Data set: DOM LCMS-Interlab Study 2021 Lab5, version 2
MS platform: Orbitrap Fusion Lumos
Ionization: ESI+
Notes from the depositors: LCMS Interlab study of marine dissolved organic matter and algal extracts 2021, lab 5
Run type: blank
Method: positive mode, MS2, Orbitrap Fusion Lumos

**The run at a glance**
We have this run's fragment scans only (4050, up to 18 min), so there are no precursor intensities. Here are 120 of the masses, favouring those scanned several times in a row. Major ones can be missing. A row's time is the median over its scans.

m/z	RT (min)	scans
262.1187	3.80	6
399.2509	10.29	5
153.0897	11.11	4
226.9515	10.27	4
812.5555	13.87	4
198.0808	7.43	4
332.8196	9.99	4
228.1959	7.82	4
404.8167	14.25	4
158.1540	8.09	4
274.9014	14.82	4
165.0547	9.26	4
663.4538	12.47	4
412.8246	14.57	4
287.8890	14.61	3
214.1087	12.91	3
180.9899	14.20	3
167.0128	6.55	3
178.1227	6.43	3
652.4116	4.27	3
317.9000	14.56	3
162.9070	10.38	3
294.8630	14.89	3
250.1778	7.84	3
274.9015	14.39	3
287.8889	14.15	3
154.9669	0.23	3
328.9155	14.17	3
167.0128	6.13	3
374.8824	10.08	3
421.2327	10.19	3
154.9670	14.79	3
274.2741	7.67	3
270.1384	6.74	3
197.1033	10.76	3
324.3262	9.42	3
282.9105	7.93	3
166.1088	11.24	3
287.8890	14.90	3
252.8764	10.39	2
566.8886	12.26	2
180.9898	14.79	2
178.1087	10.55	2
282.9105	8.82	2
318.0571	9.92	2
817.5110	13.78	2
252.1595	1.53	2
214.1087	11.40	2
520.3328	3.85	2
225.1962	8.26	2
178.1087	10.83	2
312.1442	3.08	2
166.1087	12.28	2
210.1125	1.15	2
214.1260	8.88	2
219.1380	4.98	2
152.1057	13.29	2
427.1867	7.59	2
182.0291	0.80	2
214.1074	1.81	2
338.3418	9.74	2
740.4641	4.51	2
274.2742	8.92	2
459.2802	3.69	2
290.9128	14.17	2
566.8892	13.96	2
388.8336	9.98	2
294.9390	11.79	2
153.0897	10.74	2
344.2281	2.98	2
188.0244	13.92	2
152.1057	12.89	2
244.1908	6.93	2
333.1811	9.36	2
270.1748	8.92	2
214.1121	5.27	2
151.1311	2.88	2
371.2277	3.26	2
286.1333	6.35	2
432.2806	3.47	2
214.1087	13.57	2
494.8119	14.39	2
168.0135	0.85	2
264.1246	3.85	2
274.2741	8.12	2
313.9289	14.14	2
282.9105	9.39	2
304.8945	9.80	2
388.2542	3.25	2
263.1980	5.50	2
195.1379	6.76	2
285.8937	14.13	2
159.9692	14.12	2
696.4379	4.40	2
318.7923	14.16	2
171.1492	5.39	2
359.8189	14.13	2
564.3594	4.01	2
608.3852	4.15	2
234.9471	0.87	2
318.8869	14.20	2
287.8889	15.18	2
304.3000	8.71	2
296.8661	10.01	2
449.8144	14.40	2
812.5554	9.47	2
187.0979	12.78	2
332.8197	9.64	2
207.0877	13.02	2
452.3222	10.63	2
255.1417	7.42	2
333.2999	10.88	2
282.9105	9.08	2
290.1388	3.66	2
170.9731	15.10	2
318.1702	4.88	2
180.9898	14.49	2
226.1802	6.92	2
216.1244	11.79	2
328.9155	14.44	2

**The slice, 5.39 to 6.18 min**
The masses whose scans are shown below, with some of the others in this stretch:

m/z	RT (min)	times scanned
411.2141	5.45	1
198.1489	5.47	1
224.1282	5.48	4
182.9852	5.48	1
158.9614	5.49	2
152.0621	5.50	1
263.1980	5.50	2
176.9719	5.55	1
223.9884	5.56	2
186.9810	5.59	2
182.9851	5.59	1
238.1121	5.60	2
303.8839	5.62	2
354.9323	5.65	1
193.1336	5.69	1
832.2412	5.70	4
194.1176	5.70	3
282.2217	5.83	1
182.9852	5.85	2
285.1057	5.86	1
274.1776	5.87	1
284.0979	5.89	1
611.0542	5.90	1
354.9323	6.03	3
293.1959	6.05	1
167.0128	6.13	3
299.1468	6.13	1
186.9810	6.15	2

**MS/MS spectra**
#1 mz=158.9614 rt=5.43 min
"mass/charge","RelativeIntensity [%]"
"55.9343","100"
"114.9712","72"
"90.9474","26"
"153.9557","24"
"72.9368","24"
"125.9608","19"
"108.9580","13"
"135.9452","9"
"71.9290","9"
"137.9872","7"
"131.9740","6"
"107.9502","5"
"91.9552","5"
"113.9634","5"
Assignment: Reads as salt cluster ion.

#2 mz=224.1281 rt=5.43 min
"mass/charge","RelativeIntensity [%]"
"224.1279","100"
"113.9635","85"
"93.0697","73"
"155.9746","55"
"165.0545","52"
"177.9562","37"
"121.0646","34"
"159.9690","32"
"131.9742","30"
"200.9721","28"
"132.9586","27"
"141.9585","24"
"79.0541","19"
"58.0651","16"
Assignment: Assigned ions: 165.0545 C9H9O3+, 121.0646 C8H9O+, 93.0697 C7H9+, 79.0541 C6H7+. Tentative composition C12H18NO3+. Much of the strong signal is not assigned to this ion.

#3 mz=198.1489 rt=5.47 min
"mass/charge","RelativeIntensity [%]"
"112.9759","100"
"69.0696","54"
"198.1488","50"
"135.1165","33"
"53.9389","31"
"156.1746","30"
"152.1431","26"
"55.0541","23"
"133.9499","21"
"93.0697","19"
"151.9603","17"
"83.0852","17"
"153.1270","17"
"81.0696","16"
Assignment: Fragment formulas: 135.1165 C10H15+, 69.0696 C5H9+. Tentative composition C11H20NO2+.

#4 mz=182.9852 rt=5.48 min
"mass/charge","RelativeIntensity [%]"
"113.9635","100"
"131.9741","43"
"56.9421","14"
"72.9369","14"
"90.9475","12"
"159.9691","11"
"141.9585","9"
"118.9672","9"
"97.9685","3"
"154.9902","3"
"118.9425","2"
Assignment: Reads as inorganic or metal-containing ion.

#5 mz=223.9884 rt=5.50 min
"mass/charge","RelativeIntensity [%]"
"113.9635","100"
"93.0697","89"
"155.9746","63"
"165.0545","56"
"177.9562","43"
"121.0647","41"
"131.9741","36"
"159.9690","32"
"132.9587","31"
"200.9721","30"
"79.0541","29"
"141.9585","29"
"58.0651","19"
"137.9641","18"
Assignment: Reads as inorganic or metal-containing ion.

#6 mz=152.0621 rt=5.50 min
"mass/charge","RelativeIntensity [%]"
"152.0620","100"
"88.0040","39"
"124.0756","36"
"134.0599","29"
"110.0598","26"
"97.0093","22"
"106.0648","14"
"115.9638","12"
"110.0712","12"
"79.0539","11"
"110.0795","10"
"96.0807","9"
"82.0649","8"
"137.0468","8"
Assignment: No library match. No confident formula.

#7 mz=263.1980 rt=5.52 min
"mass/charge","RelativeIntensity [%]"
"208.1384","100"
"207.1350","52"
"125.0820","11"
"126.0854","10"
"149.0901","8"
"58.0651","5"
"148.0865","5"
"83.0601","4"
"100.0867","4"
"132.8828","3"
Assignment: Composition C13H23N6+; not identified further. This scan alone may not settle the call. Much of the strong signal is not assigned to this ion.

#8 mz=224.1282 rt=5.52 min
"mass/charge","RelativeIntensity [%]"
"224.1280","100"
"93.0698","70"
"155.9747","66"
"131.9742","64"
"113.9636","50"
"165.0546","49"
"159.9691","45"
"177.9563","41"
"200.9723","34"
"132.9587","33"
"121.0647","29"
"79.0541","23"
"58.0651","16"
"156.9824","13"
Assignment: Assigned product ions: 165.0546 C9H9O3+, 121.0647 C8H9O+, 93.0698 C7H9+, 79.0541 C6H7+, 58.0651 C3H8N+. Tentative composition C12H18NO3+. Much of the strong signal is not assigned to this ion.

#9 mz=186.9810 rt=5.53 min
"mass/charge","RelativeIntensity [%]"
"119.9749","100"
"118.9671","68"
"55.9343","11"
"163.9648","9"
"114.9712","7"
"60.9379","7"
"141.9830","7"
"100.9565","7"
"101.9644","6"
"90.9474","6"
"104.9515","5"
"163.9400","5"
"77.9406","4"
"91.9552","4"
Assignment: Reads as inorganic or metal-containing ion.

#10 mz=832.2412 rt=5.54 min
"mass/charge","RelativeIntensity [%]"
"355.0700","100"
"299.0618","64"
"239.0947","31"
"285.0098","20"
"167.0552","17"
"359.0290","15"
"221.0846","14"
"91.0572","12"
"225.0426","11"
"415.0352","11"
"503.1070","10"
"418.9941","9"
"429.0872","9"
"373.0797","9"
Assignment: Reads as siloxane background ion.

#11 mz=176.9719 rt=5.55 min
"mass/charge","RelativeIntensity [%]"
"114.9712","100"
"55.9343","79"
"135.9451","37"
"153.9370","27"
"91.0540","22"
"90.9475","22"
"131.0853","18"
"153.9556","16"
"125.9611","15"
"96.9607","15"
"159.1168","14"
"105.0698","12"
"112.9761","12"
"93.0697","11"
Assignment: Reads as inorganic or metal-containing ion.

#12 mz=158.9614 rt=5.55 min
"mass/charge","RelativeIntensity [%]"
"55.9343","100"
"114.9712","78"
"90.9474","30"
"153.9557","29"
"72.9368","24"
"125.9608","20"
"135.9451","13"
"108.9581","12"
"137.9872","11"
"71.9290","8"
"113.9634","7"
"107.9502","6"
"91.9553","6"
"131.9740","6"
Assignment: Reads as salt cluster ion.

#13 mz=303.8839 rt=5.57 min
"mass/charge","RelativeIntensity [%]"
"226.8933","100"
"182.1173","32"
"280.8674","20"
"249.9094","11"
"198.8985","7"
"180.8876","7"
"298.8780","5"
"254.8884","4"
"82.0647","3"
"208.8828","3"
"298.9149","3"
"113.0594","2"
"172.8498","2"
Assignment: Reads as inorganic or metal-containing ion.

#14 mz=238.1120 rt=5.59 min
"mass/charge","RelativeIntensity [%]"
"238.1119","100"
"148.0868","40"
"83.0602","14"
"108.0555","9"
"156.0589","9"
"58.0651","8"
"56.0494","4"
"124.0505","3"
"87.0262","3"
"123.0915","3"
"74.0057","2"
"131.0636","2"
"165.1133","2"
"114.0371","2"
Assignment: Tentatively CSc1nc(NC2CC2)nc(NC2CC2)n1 (C10H15N5S, [M+H]+). Likely class: Triazines.
Candidates for C10H15N5S [M+H]+, with the chance of each: CSc1nc(NC2CC2)nc(NC2CC2)n1, p=0.66 | not listed, p=0.34

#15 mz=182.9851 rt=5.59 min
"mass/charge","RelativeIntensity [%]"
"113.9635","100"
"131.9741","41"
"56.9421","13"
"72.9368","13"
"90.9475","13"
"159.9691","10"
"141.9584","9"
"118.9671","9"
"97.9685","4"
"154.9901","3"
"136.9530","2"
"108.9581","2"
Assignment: Reads as inorganic or metal-containing ion.

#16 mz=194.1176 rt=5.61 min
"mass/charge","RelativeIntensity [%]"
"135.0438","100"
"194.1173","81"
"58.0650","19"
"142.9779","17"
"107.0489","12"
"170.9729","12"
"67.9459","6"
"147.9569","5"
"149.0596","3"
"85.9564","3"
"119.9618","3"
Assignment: Fragment formulas: 135.0438 C8H7O2+, 107.0489 C7H7O+, 58.0650 C3H8N+. Ion C11H16NO2+, likely [M]+ of C11H16NO2; structure open.
Candidates for C11H16NO2 [M]+, with the chance of each: (4-carboxyphenyl)methyl-trimethylazanium, C[N+](C)(C)Cc1ccc(C(=O)O)cc1, p=0.56 | (3-carboxyphenyl)methyl-trimethylazanium, C[N+](C)(C)Cc1cccc(C(=O)O)c1, p=0.06 | not listed, p=0.38

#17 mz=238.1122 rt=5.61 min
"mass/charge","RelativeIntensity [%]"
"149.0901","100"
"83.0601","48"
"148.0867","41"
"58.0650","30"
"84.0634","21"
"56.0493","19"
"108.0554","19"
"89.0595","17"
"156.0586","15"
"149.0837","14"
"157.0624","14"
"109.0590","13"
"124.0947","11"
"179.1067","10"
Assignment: Composition C10H16N5S+; not identified further. This scan alone may not settle the call.

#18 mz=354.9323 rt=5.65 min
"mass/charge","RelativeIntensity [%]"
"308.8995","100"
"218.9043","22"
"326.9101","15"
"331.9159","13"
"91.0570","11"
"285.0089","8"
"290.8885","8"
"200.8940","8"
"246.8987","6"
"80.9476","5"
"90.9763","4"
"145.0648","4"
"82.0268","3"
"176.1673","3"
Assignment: Reads as inorganic or metal-containing ion.

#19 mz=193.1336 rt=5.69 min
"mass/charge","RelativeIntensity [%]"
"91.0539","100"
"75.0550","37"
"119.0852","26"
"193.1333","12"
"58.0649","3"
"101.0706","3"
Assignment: Fragment formulas: 119.0852 C9H11+, 91.0539 C7H7+, 75.0550 C2H7N2O+. Tentatively 1-methyl-1-(1-phenylpropan-2-yl)urea, CC(Cc1ccccc1)N(C)C(N)=O (C11H16N2O, [M+H]+). Likely class: Benzene and substituted derivatives.
Candidates for C11H16N2O [M+H]+, with the chance of each: 1-methyl-1-(1-phenylpropan-2-yl)urea, CC(Cc1ccccc1)N(C)C(N)=O, p=0.64 | not listed, p=0.36

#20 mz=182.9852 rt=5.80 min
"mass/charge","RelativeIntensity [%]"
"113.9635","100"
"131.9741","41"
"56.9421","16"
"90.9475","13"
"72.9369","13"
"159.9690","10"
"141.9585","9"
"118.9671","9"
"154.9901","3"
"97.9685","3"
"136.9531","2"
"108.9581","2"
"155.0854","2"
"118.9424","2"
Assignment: Reads as inorganic or metal-containing ion.

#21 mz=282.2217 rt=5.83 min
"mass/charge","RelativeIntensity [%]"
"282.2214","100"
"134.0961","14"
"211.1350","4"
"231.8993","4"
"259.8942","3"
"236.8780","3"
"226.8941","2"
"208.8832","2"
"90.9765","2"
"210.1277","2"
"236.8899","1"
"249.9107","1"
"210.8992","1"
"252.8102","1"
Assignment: Peaks explained: 210.1277 C15H16N+, 134.0961 C9H12N+. Ion C20H28N+, likely [M+H]+ of C20H27N; structure open.

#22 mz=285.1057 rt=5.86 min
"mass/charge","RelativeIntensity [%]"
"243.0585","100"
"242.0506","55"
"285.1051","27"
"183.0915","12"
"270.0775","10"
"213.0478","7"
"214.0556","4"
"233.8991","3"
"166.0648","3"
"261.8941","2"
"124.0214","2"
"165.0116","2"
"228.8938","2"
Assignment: Assigned product ions: 243.0585 C13H11N2OS+, 213.0478 C12H9N2S+, 183.0915 C12H11N2+. Tentative composition C16H17N2OS+.

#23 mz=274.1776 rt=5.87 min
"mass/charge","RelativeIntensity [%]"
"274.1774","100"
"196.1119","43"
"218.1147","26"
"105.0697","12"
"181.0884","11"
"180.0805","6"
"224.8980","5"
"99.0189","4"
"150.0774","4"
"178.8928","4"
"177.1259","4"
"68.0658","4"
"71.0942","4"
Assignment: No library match. No confident formula. Mass differences fit C4H8 to 218.1147. Small ions: 150.0774 C6H8N5+, 105.0697 C8H9+, 99.0189 C3H3N2O2+.

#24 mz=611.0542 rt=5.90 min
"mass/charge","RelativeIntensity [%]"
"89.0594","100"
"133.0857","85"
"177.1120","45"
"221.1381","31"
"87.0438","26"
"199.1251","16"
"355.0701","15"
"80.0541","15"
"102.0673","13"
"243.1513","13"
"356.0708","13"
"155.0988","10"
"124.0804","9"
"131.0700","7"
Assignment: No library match. No confident formula. Small ions: 133.0857 C6H13O3+, 131.0700 C6H11O3+, 89.0594 C4H9O2+, 87.0438 C4H7O2+.

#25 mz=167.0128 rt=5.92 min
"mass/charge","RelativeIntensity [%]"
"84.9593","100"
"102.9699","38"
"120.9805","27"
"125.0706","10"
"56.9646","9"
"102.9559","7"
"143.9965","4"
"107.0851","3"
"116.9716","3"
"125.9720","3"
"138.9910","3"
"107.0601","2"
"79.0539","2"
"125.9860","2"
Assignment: Reads as inorganic or metal-containing ion.

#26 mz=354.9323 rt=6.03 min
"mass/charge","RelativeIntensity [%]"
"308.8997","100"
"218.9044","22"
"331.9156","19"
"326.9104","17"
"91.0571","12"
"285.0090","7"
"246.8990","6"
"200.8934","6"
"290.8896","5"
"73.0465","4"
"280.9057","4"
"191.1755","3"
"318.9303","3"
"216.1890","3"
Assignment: Reads as inorganic or metal-containing ion.

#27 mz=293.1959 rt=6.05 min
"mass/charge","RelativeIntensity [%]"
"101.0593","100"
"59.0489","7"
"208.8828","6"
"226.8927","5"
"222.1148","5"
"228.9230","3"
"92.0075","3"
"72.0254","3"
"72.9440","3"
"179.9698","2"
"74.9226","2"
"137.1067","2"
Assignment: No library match. Formula candidates: C14H29O6+ 0.53. Top candidate: [M+H]+ of C14H28O6. Small ions: 101.0593 C5H9O2+, 59.0489 C3H7O+.

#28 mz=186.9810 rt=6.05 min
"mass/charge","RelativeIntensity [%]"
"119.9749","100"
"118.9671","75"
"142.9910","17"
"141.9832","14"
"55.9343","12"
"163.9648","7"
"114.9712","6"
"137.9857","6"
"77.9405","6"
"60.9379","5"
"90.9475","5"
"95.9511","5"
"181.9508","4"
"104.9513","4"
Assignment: Reads as inorganic or metal-containing ion.

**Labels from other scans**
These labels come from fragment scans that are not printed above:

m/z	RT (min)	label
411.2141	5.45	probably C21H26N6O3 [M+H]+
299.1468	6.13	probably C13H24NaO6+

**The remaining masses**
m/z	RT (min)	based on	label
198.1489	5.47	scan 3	tentatively C11H20NO2+
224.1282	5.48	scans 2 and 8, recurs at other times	tentatively C12H18NO3+ (the spectrum may be mixed) (perhaps background, or a peak's tail)
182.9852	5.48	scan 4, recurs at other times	probably an inorganic or metal-containing ion (perhaps background, or a peak's tail)
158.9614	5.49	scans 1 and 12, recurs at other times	probably a salt cluster ion (perhaps background, or a peak's tail)
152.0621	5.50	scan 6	unknown
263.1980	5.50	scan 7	probably C13H23N6+ (the spectrum may be mixed)
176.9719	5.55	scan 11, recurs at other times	probably an inorganic or metal-containing ion (perhaps background, or a peak's tail)
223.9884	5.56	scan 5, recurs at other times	probably an inorganic or metal-containing ion (perhaps background, or a peak's tail)
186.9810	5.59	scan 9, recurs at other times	probably an inorganic or metal-containing ion (perhaps background, or a peak's tail)
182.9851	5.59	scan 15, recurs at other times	probably an inorganic or metal-containing ion (perhaps background, or a peak's tail)
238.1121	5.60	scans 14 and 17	tentatively CSc1nc(NC2CC2)nc(NC2CC2)n1, C10H15N5S [M+H]+
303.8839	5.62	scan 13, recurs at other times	probably an inorganic or metal-containing ion (perhaps background, or a peak's tail)
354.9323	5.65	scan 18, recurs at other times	probably an inorganic or metal-containing ion (perhaps background, or a peak's tail)
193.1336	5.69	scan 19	tentatively 1-methyl-1-(1-phenylpropan-2-yl)urea, C11H16N2O [M+H]+
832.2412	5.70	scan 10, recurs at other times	probably a siloxane background ion (perhaps background, or a peak's tail)
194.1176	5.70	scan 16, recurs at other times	probably C11H16NO2 [M]+ (perhaps background, or a peak's tail)
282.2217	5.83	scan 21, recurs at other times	probably C20H27N [M+H]+ (perhaps background, or a peak's tail)
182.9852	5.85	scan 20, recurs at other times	probably an inorganic or metal-containing ion (perhaps background, or a peak's tail)
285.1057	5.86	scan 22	tentatively C16H17N2OS+
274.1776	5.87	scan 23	unknown
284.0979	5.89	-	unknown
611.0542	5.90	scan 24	unknown
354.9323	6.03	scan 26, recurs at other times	probably an inorganic or metal-containing ion (perhaps background, or a peak's tail)
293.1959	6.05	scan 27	unknown
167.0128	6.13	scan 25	probably an inorganic or metal-containing ion
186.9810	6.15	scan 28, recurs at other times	probably an inorganic or metal-containing ion (perhaps background, or a peak's tail)